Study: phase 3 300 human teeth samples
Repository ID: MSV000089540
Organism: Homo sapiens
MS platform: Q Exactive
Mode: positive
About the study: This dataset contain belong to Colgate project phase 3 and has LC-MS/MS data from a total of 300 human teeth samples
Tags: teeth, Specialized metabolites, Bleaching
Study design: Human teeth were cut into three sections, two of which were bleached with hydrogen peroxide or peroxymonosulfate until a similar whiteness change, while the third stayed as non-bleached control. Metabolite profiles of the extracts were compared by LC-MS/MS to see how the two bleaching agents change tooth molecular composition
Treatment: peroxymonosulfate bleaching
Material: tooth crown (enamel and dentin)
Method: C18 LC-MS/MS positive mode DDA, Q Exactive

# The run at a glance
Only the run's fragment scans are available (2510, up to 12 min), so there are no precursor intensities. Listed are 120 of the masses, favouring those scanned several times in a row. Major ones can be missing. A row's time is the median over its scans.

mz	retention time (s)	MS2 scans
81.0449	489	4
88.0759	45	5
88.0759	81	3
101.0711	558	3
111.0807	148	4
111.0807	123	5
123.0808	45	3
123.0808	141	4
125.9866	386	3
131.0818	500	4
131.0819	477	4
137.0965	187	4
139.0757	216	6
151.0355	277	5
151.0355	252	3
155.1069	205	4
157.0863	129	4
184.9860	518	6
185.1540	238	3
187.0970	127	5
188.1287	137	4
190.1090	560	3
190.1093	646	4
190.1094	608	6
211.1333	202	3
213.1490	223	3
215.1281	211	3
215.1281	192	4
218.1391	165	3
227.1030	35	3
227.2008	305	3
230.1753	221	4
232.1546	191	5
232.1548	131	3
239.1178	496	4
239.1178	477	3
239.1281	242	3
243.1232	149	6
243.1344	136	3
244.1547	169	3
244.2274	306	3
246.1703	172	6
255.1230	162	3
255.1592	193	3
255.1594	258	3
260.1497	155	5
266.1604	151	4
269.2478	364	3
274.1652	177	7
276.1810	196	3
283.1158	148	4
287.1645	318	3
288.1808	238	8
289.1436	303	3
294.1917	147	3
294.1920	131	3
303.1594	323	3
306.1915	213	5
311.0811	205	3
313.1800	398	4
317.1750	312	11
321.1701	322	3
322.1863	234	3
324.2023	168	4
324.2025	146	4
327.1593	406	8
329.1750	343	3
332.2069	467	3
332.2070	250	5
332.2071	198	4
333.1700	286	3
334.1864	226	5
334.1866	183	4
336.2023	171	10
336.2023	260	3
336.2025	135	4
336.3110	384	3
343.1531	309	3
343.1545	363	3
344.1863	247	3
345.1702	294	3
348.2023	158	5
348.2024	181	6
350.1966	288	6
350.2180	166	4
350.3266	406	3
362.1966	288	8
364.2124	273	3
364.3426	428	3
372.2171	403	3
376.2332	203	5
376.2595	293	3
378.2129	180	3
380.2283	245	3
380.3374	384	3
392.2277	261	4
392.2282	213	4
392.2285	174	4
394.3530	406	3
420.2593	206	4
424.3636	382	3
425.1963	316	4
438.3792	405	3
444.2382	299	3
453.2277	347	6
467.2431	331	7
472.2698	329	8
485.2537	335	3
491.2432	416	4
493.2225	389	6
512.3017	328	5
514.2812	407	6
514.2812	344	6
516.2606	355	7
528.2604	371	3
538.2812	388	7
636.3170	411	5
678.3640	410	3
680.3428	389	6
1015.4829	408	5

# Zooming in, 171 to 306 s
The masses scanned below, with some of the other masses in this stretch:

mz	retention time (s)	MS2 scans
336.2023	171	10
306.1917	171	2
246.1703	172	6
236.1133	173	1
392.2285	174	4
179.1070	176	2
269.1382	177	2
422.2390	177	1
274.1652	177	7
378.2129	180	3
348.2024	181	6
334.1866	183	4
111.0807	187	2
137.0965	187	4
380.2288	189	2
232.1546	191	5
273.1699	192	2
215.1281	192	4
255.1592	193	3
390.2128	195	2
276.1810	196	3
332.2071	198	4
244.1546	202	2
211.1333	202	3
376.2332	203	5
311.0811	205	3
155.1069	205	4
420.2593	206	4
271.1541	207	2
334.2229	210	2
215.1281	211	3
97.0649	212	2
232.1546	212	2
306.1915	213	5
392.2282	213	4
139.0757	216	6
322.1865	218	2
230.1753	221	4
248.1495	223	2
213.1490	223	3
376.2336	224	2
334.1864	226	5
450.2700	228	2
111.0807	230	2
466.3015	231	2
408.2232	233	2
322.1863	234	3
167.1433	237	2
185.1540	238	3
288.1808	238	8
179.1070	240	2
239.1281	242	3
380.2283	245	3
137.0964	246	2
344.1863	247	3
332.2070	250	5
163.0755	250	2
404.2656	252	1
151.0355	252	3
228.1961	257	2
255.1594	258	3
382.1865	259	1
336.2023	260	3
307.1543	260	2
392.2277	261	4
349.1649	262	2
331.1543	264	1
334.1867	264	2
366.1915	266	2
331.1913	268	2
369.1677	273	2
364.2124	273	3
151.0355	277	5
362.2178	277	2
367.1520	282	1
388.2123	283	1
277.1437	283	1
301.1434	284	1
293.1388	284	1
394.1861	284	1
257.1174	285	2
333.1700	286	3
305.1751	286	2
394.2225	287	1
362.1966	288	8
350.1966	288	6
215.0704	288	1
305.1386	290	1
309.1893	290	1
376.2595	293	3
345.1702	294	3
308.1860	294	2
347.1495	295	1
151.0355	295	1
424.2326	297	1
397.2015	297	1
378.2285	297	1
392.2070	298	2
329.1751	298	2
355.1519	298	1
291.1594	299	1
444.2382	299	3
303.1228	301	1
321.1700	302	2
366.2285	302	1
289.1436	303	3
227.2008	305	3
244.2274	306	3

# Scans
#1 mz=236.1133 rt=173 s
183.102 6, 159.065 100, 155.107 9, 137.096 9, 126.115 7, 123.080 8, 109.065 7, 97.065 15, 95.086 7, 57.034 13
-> [M+NH4]+ of C9H14O6: triacetin, CC(=O)OCC(COC(C)=O)OC(C)=O. Class: Glycerolipids.
Candidates for C9H14O6 [M+NH4]+, with the chance of each:
  triacetin, CC(=O)OCC(COC(C)=O)OC(C)=O, p=0.93
  none of these, p=0.07
Assigned peaks:
  57.034: C3H5O+
  95.086: C7H11+
  97.065: C6H9O+
  109.065: C7H9O+
  159.065: C7H11O4+

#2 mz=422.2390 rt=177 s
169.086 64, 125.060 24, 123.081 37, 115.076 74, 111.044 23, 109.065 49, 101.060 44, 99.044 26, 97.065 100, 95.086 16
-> Ion C19H36NO9+, likely [M+NH4]+ of C19H32O9; structure open.
Assigned peaks:
  95.086: C7H11+
  97.065: C6H9O+
  99.044: C5H7O2+
  101.060: C5H9O2+
  109.065: C7H9O+
  111.044: C6H7O2+
  115.076: C6H11O2+
  125.060: C7H9O2+
  169.086: C9H13O3+

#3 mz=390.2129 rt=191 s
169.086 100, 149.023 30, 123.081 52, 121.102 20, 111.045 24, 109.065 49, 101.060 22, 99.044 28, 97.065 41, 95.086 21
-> The ion is C18H32NO8+.
Assigned peaks:
  95.086: C7H11+
  97.065: C6H9O+
  99.044: C5H7O2+
  101.060: C5H9O2+
  109.065: C7H9O+
  111.045: C6H7O2+
  121.102: C9H13+
  149.023: C8H5O3+
  169.086: C9H13O3+

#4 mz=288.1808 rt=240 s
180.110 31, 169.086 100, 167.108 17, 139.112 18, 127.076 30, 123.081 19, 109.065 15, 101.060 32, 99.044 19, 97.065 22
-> Ion C14H26NO5+, likely [M+NH4]+ of C14H22O5; structure open.
Assigned peaks:
  97.065: C6H9O+
  99.044: C5H7O2+
  101.060: C5H9O2+
  109.065: C7H9O+
  127.076: C7H11O2+
  139.112: C9H15O+
  167.108: C10H15O2+
  169.086: C9H13O3+

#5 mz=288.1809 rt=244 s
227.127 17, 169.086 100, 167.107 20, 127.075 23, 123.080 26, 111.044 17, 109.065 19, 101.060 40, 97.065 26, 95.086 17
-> Ion C14H26NO5+, likely [M+NH4]+ of C14H22O5; structure open.
Assigned peaks:
  95.086: C7H11+
  97.065: C6H9O+
  101.060: C5H9O2+
  109.065: C7H9O+
  111.044: C6H7O2+
  127.075: C7H11O2+
  167.107: C10H15O2+
  169.086: C9H13O3+
  227.127: C12H19O4+

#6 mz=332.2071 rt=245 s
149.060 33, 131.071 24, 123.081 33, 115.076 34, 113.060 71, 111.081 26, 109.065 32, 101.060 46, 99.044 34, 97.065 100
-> Ion C16H30NO6+, likely [M+NH4]+ of C16H26O6; structure open.
Assigned peaks:
  97.065: C6H9O+
  99.044: C5H7O2+
  101.060: C5H9O2+
  109.065: C7H9O+
  111.081: C7H11O+
  113.060: C6H9O2+
  115.076: C6H11O2+
  131.071: C6H11O3+
  149.060: C9H9O2+

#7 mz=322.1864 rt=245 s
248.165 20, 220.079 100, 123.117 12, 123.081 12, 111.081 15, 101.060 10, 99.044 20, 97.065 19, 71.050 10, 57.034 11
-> Best ion formula, uncertain: C14H28NO7+.

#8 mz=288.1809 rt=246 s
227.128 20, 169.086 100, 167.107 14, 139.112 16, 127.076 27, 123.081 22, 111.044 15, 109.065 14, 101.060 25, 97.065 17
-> Ion C14H26NO5+, likely [M+NH4]+ of C14H22O5; structure open.
Assigned peaks:
  97.065: C6H9O+
  101.060: C5H9O2+
  109.065: C7H9O+
  111.044: C6H7O2+
  127.076: C7H11O2+
  139.112: C9H15O+
  167.107: C10H15O2+
  169.086: C9H13O3+
  227.128: C12H19O4+

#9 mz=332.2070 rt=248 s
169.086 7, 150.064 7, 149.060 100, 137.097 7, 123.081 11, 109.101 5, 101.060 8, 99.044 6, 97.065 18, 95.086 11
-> Ion C16H30NO6+, likely [M+NH4]+ of C16H26O6; structure open. This scan alone may not settle the call.
Assigned peaks:
  95.086: C7H11+
  97.065: C6H9O+
  99.044: C5H7O2+
  101.060: C5H9O2+
  109.101: C8H13+
  137.097: C9H13O+
  149.060: C9H9O2+
  169.086: C9H13O3+

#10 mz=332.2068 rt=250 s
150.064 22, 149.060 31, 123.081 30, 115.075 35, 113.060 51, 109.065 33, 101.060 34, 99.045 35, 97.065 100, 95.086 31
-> Ion C16H30NO6+, likely [M+NH4]+ of C16H26O6; structure open.
Assigned peaks:
  95.086: C7H11+
  97.065: C6H9O+
  99.045: C5H7O2+
  101.060: C5H9O2+
  109.065: C7H9O+
  113.060: C6H9O2+
  115.075: C6H11O2+
  149.060: C9H9O2+

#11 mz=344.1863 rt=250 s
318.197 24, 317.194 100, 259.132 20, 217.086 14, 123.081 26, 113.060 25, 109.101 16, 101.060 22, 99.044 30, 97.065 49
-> The ion is C20H26NO4+. This scan alone may not settle the call.
Assigned peaks:
  97.065: C6H9O+
  99.044: C5H7O2+
  101.060: C5H9O2+
  109.101: C8H13+
  113.060: C6H9O2+
  217.086: C13H13O3+

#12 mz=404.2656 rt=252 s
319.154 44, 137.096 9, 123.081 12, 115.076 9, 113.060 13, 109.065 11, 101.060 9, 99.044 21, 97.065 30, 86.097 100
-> Best ion formula, uncertain: C20H38NO7+. This scan alone may not settle the call.
Assigned peaks:
  97.065: C6H9O+
  99.044: C5H7O2+
  101.060: C5H9O2+
  109.065: C7H9O+
  113.060: C6H9O2+
  115.076: C6H11O2+
  137.096: C9H13O+

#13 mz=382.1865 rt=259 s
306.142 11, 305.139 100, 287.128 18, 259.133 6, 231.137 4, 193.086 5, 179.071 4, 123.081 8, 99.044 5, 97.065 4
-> Ion C19H28NO7+, likely [M+NH4]+ of C19H24O7; structure open.
Assigned peaks:
  97.065: C6H9O+
  99.044: C5H7O2+
  179.071: C10H11O3+
  193.086: C11H13O3+
  259.133: C16H19O3+
  287.128: C17H19O4+
  305.139: C17H21O5+

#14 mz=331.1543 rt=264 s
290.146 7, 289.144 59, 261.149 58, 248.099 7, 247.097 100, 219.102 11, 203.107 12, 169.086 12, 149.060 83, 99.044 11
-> The ion is C19H23O5+.
Assigned peaks:
  99.044: C5H7O2+
  149.060: C9H9O2+
  169.086: C9H13O3+
  203.107: C13H15O2+
  219.102: C13H15O3+
  247.097: C14H15O4+
  261.149: C16H21O3+
  289.144: C17H21O4+

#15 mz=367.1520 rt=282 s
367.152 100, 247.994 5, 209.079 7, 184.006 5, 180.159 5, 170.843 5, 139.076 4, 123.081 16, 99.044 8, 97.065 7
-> Tentatively Terbufibrol, CC(C)(C)c1ccc(OCC(O)COc2ccc(C(=O)O)cc2)cc1 (C20H24O5, [M+Na]+).
Candidates for C20H24O5 [M+Na]+, with the chance of each:
  Terbufibrol, CC(C)(C)c1ccc(OCC(O)COc2ccc(C(=O)O)cc2)cc1, p=0.51
  4-acetyloxybutyl 2-(6-methoxynaphthalen-2-yl)propanoate, COc1ccc2cc(C(C)C(=O)OCCCCOC(C)=O)ccc2c1, p=0.04
  COc1ccc2cc(C(C)C(=O)OCC3COC(C)(C)O3)ccc2c1, p=0.04
  none of these, p=0.41
Assigned peaks:
  97.065: C6H9O+
  99.044: C5H7O2+
  139.076: C8H11O2+
  209.079: C9H14NaO4+
  367.152: C20H24NaO5+ precursor

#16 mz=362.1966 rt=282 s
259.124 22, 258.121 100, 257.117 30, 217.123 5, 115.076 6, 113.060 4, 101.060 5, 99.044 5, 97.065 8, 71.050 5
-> The ion is C20H28NO5+. This scan alone may not settle the call. Some main peaks are unassigned, so the spectrum may be mixed.

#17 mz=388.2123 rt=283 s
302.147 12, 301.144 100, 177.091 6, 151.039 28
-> Best ion formula, uncertain: C22H30NO5+.
Assigned peaks:
  151.039: C8H7O3+
  177.091: C11H13O2+
  301.144: C18H21O4+

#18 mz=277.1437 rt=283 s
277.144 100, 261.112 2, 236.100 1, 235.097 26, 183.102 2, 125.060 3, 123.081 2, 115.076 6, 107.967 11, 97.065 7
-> The ion is C16H21O4+.
Assigned peaks:
  97.065: C6H9O+
  115.076: C6H11O2+
  125.060: C7H9O2+
  183.102: C10H15O3+
  235.097: C13H15O4+
  277.144: C16H21O4+ precursor

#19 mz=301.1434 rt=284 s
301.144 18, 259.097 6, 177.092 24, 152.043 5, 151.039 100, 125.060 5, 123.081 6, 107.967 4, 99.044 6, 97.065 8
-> Ion C18H21O4+, likely [M+H]+ of C18H20O4; structure open. Class: Benzene and substituted derivatives.
Assigned peaks:
  97.065: C6H9O+
  99.044: C5H7O2+
  125.060: C7H9O2+
  151.039: C8H7O3+
  177.092: C11H13O2+
  259.097: C15H15O4+
  301.144: C18H21O4+ precursor

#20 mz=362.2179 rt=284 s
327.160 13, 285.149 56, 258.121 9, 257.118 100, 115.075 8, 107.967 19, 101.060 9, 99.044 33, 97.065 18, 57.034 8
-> Best ion formula, uncertain: C17H32NO7+. This scan alone may not settle the call. Some main peaks are unassigned, so the spectrum may be mixed.

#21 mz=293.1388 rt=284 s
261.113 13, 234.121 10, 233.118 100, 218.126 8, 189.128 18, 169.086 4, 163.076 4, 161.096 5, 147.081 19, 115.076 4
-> Ion C16H21O5+, likely [M+H]+ of C16H20O5; structure open.
Assigned peaks:
  147.081: C10H11O+
  161.096: C11H13O+
  163.076: C10H11O2+
  169.086: C9H13O3+
  189.128: C13H17O+
  233.118: C14H17O3+
  261.113: C15H17O4+

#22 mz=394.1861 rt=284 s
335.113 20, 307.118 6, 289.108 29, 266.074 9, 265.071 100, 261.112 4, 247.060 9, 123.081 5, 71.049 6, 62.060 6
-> Best ion formula, uncertain: C20H28NO7+.
Assigned peaks:
  71.049: C4H7O+
  247.060: C13H11O5+
  261.112: C15H17O4+
  265.071: C13H13O6+
  289.108: C16H17O5+
  307.118: C16H19O6+
  335.113: C17H19O7+

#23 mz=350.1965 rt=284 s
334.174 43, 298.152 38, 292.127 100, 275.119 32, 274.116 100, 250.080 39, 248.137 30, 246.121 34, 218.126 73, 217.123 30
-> Best ion formula, uncertain: C19H28NO5+. Some main peaks are unassigned, so the spectrum may be mixed.

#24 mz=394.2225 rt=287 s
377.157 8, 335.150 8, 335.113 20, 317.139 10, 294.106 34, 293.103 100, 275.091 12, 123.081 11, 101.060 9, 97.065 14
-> Ion C21H32NO6+, likely [M+NH4]+ of C21H28O6; structure open.
Candidates for C21H28O6 [M+NH4]+, with the chance of each:
  CC(C)OC(=O)C1C(=O)CC(C)(O)C(C(=O)OC(C)C)C1c1ccccc1, p=0.06
  CC(C)OC(=O)C1(C(=O)OC(C)C)CC2(COC(c3ccccc3)OC2)C1, p=0.04
  none of these, p=0.90
Assigned peaks:
  97.065: C6H9O+
  101.060: C5H9O2+
  293.103: C15H17O6+
  317.139: C18H21O5+
  335.150: C18H23O6+

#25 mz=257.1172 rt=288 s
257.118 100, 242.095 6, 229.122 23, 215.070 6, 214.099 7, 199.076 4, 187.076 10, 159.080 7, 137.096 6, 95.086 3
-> The ion is C16H17O3+.
Assigned peaks:
  95.086: C7H11+
  137.096: C9H13O+
  159.080: C11H11O+
  187.076: C12H11O2+
  199.076: C13H11O2+
  214.099: C14H14O2+•
  215.070: C13H11O3+
  229.122: C15H17O2+
  242.095: C15H14O3+•
  257.118: C16H17O3+ precursor

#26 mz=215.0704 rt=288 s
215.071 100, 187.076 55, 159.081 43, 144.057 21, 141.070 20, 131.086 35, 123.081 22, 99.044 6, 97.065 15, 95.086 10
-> The ion is C13H11O3+.
Assigned peaks:
  99.044: C5H7O2+
  131.086: C10H11+
  141.070: C11H9+
  144.057: C10H8O+•
  159.081: C11H11O+
  187.076: C12H11O2+
  215.071: C13H11O3+ precursor

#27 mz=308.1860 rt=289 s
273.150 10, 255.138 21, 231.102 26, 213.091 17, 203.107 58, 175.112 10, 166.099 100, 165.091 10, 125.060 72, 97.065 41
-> The ion is C17H26NO4+.
Assigned peaks:
  97.065: C6H9O+
  125.060: C7H9O2+
  165.091: C10H13O2+
  166.099: C10H14O2+•
  175.112: C12H15O+
  203.107: C13H15O2+
  213.091: C14H13O2+
  231.102: C14H15O3+
  255.138: C17H19O2+
  273.150: C17H21O3+

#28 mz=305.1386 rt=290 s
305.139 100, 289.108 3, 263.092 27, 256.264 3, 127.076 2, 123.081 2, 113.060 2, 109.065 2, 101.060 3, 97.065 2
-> Best ion formula, uncertain: C17H21O5+.
Assigned peaks:
  97.065: C6H9O+
  101.060: C5H9O2+
  109.065: C7H9O+
  113.060: C6H9O2+
  127.076: C7H11O2+
  263.092: C14H15O5+
  289.108: C16H17O5+
  305.139: C17H21O5+ precursor

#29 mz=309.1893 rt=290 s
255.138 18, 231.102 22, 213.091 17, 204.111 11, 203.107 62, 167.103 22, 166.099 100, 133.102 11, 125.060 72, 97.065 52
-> Ion C17H26NO4+, likely [M+NH4]+ of C17H22O4; structure open. The selected precursor is its M+1 isotope peak.

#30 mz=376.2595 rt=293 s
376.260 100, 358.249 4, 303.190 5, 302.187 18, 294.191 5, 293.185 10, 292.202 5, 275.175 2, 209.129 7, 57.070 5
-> Tentatively CC(C)(C)C(=O)Nc1cc(NC(=O)C(C)(C)C)cc(NC(=O)C(C)(C)C)c1 (C21H33N3O3, [M+H]+). Class: Benzene and substituted derivatives. This scan alone may not settle the call.
Candidates for C21H33N3O3 [M+H]+, with the chance of each:
  CC(C)(C)C(=O)Nc1cc(NC(=O)C(C)(C)C)cc(NC(=O)C(C)(C)C)c1, p=0.56
  N-[3,5-bis(2-methylbutanoylamino)phenyl]-2-methylbutanamide, CCC(C)C(=O)Nc1cc(NC(=O)C(C)CC)cc(NC(=O)C(C)CC)c1, p=0.04
  CC(C)(C)C(=O)Nc1ccc(NC(=O)C(C)(C)C)c(NC(=O)C(C)(C)C)c1, p=0.03
  none of these, p=0.37
Assigned peaks:
  57.070: C4H9+
  209.129: C11H17N2O2+
  275.175: C16H23N2O2+
  302.187: C17H24N3O2+
  358.249: C21H32N3O2+
  376.260: C21H34N3O3+ precursor

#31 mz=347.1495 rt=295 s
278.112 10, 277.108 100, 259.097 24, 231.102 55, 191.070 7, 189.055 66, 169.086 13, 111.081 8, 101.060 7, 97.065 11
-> [M+H]+ of C19H22O6; a weak lead is Atripliciolide isobutyrate, 4, 15-iso, C=C1CC2OC(=O)C(=C)C2C(OC(=O)C(C)C)CC2(C)OC1=CC2=O or something close to it.
Assigned peaks:
  97.065: C6H9O+
  101.060: C5H9O2+
  111.081: C7H11O+
  169.086: C9H13O3+
  189.055: C11H9O3+
  191.070: C11H11O3+
  231.102: C14H15O3+
  259.097: C15H15O4+
  277.108: C15H17O5+

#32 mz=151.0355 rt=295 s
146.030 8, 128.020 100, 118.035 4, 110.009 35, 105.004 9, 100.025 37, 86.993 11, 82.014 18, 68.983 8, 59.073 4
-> Probably not a sample metabolite as such: magnesium adduct ion, MgC5H7N2O2+.

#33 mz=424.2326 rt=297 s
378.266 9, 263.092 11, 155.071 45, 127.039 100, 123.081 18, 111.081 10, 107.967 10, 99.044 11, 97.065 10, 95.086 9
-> Best ion formula, uncertain: C22H34NO7+. This scan alone may not settle the call.
Assigned peaks:
  95.086: C7H11+
  97.065: C6H9O+
  99.044: C5H7O2+
  111.081: C7H11O+
  127.039: C6H7O3+
  155.071: C8H11O3+
  263.092: C14H15O5+

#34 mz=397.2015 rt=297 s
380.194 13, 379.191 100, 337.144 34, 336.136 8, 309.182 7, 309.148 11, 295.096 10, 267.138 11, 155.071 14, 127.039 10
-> Best ion formula, uncertain: C24H29O5+.
Assigned peaks:
  127.039: C6H7O3+
  155.071: C8H11O3+
  267.138: C18H19O2+
  309.148: C20H21O3+
  337.144: C21H21O4+
  379.191: C24H27O4+

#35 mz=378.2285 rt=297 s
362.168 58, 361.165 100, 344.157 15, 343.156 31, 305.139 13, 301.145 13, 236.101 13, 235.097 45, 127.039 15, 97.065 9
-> The ion is C21H32NO5+. Some main peaks are unassigned, so the spectrum may be mixed.

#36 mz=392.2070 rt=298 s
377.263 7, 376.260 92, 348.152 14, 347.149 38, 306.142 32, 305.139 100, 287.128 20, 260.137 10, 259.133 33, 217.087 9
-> Best ion formula, uncertain: C21H30NO6+.
Assigned peaks:
  217.087: C13H13O3+
  259.133: C16H19O3+
  287.128: C17H19O4+
  305.139: C17H21O5+
  347.149: C19H23O6+

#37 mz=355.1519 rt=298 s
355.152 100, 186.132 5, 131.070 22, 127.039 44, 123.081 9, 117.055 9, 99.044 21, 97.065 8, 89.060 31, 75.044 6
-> Ion C19H24NaO5+, likely [M+Na]+ of C19H24O5; structure open. Another ion of the same compound would help confirm this.
Assigned peaks:
  75.044: C3H7O2+
  97.065: C6H9O+
  99.044: C5H7O2+
  117.055: C5H9O3+
  127.039: C6H7O3+
  131.070: C6H11O3+
  355.152: C19H24NaO5+ precursor

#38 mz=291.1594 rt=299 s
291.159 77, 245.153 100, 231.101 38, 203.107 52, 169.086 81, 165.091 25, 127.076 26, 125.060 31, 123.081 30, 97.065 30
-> The ion is C17H23O4+.
Assigned peaks:
  97.065: C6H9O+
  125.060: C7H9O2+
  127.076: C7H11O2+
  165.091: C10H13O2+
  169.086: C9H13O3+
  203.107: C13H15O2+
  231.101: C14H15O3+
  245.153: C16H21O2+
  291.159: C17H23O4+ precursor

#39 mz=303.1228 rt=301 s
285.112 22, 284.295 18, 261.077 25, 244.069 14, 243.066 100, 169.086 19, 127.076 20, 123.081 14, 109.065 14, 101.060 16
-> Ion C17H19O5+, likely [M+H]+ of C17H18O5; structure open.
Assigned peaks:
  101.060: C5H9O2+
  109.065: C7H9O+
  127.076: C7H11O2+
  169.086: C9H13O3+
  243.066: C14H11O4+
  261.077: C14H13O5+
  285.112: C17H17O4+

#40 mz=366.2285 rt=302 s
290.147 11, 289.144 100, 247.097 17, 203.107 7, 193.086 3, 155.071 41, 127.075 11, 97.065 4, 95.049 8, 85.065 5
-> Ion C20H32NO5+, likely [M+NH4]+ of C20H28O5; structure open.
Assigned peaks:
  85.065: C5H9O+
  95.049: C6H7O+
  127.075: C7H11O2+
  155.071: C8H11O3+
  203.107: C13H15O2+
  289.144: C17H21O4+

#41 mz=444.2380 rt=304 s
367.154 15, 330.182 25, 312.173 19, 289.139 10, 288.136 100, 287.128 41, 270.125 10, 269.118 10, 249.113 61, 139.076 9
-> Ion C25H34NO6+, likely [M+NH4]+ of C25H30O6; structure open. This scan alone may not settle the call.
Assigned peaks:
  139.076: C8H11O2+
  249.113: C14H17O4+
  269.118: C17H17O3+
  287.128: C17H19O4+
  288.136: C17H20O4+•
  312.173: C20H24O3+•
  367.154: C22H23O5+

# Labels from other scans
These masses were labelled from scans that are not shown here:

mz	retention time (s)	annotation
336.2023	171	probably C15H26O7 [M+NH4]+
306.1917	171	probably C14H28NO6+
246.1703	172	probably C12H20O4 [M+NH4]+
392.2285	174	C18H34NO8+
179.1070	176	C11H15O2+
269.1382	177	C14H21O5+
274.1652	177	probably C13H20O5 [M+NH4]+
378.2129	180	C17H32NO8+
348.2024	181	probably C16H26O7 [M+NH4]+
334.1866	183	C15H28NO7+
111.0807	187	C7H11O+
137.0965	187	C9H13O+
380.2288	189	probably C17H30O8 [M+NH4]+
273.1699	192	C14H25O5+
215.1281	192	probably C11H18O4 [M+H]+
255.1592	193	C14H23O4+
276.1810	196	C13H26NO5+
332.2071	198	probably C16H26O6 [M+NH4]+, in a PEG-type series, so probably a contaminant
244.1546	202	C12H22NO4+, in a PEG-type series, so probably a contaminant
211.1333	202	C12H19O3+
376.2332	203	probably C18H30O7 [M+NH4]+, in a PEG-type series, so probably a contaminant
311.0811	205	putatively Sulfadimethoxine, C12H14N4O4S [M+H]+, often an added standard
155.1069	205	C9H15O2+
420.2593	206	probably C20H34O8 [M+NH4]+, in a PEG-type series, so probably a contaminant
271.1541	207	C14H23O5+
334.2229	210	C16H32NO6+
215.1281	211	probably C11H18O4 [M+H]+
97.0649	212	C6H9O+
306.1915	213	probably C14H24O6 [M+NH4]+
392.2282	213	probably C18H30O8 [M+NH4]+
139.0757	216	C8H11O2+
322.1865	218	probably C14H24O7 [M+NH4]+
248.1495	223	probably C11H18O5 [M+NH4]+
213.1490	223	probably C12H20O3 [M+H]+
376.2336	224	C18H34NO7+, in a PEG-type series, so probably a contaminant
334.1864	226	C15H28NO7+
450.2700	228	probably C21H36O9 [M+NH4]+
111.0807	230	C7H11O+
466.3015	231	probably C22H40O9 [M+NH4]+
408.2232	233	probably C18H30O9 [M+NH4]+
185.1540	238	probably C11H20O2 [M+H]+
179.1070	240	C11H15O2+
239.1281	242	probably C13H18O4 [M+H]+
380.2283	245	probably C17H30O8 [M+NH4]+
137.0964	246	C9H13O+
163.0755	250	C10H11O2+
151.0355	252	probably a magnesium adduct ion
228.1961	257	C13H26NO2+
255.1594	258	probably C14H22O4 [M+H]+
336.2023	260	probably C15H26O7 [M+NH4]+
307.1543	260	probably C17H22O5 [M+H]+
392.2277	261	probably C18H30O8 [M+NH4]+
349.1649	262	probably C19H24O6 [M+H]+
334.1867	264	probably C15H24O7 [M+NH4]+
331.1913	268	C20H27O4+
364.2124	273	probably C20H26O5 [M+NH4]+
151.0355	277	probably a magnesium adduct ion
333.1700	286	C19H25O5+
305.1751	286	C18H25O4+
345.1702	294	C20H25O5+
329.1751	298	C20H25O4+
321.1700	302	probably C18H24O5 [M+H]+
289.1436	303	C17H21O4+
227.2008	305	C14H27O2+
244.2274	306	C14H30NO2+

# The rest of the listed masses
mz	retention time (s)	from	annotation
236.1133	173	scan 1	triacetin, C9H14O6 [M+NH4]+
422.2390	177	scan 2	probably C19H32O9 [M+NH4]+
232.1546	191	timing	probably [M+NH4]+ of the molecule that gives 215.1281 (C11H18O4)
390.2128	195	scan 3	C18H32NO8+
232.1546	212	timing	probably [M+NH4]+ of the molecule that gives 215.1281 (C11H18O4)
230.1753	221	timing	probably [M+NH4]+ of the molecule that gives 213.1490 (C12H20O3)
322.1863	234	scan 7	tentatively C14H28NO7+
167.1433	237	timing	probably [M+H-H2O]+ of the molecule that gives 185.1540 (C11H20O2)
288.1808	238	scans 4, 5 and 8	probably C14H22O5 [M+NH4]+
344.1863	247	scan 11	probably C20H26NO4+
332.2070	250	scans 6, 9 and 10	probably C16H26O6 [M+NH4]+
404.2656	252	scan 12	tentatively C20H38NO7+
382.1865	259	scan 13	probably C19H24O7 [M+NH4]+
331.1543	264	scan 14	C19H23O5+
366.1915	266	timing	probably [M+NH4]+ of the molecule that gives 349.1649 (C19H24O6)
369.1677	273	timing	probably [M+Na]+ of the molecule that gives 364.2124 (C20H26O5)
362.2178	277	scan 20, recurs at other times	tentatively C17H32NO7+ (the spectrum may be mixed) (perhaps background, or a peak's tail)
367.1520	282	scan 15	tentatively Terbufibrol, C20H24O5 [M+Na]+
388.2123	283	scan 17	tentatively C22H30NO5+
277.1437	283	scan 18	C16H21O4+
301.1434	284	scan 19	probably C18H20O4 [M+H]+
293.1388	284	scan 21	probably C16H20O5 [M+H]+
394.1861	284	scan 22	tentatively C20H28NO7+
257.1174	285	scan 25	C16H17O3+
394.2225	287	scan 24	probably C21H28O6 [M+NH4]+
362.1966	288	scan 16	probably C20H28NO5+ (the spectrum may be mixed)
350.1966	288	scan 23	tentatively C19H28NO5+ (the spectrum may be mixed)
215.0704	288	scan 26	C13H11O3+
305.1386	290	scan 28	tentatively C17H21O5+
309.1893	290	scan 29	perhaps an isotope peak of C17H26NO4+
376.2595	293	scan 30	tentatively CC(C)(C)C(=O)Nc1cc(NC(=O)C(C)(C)C)cc(NC(=O)C(C)(C)C)c1, C21H33N3O3 [M+H]+, usually a lab contaminant
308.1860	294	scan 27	C17H26NO4+
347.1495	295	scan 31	tentatively Atripliciolide isobutyrate, 4, 15-iso or an isomer, C19H22O6 [M+H]+
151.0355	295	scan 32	probably a magnesium adduct ion
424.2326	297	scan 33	tentatively C22H34NO7+
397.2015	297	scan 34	tentatively C24H29O5+
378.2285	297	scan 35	probably C21H32NO5+ (the spectrum may be mixed)
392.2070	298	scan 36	tentatively C21H30NO6+
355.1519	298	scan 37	probably C19H24O5 [M+Na]+
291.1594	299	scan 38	C17H23O4+
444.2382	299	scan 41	probably C25H30O6 [M+NH4]+
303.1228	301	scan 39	probably C17H18O5 [M+H]+
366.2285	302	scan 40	probably C20H28O5 [M+NH4]+

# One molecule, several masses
- At 192 s, 2 masses probably come from one molecule, C11H18O4: 215.1281 [M+H]+ and 232.1546 [M+NH4]+.
- At 211 s, 2 masses probably come from one molecule, C11H18O4: 215.1281 [M+H]+ and 232.1546 [M+NH4]+.
- At 223 s, 2 masses probably come from one molecule, C12H20O3: 213.1490 [M+H]+ and 230.1753 [M+NH4]+.
- At 238 s, 2 masses probably come from one molecule, C11H20O2: 185.1540 [M+H]+ and 167.1433 [M+H-H2O]+.
- At 262 s, 2 masses probably come from one molecule, C19H24O6: 349.1649 [M+H]+ and 366.1915 [M+NH4]+.
- At 273 s, 2 masses probably come from one molecule, C20H26O5: 364.2124 [M+NH4]+ and 369.1677 [M+Na]+.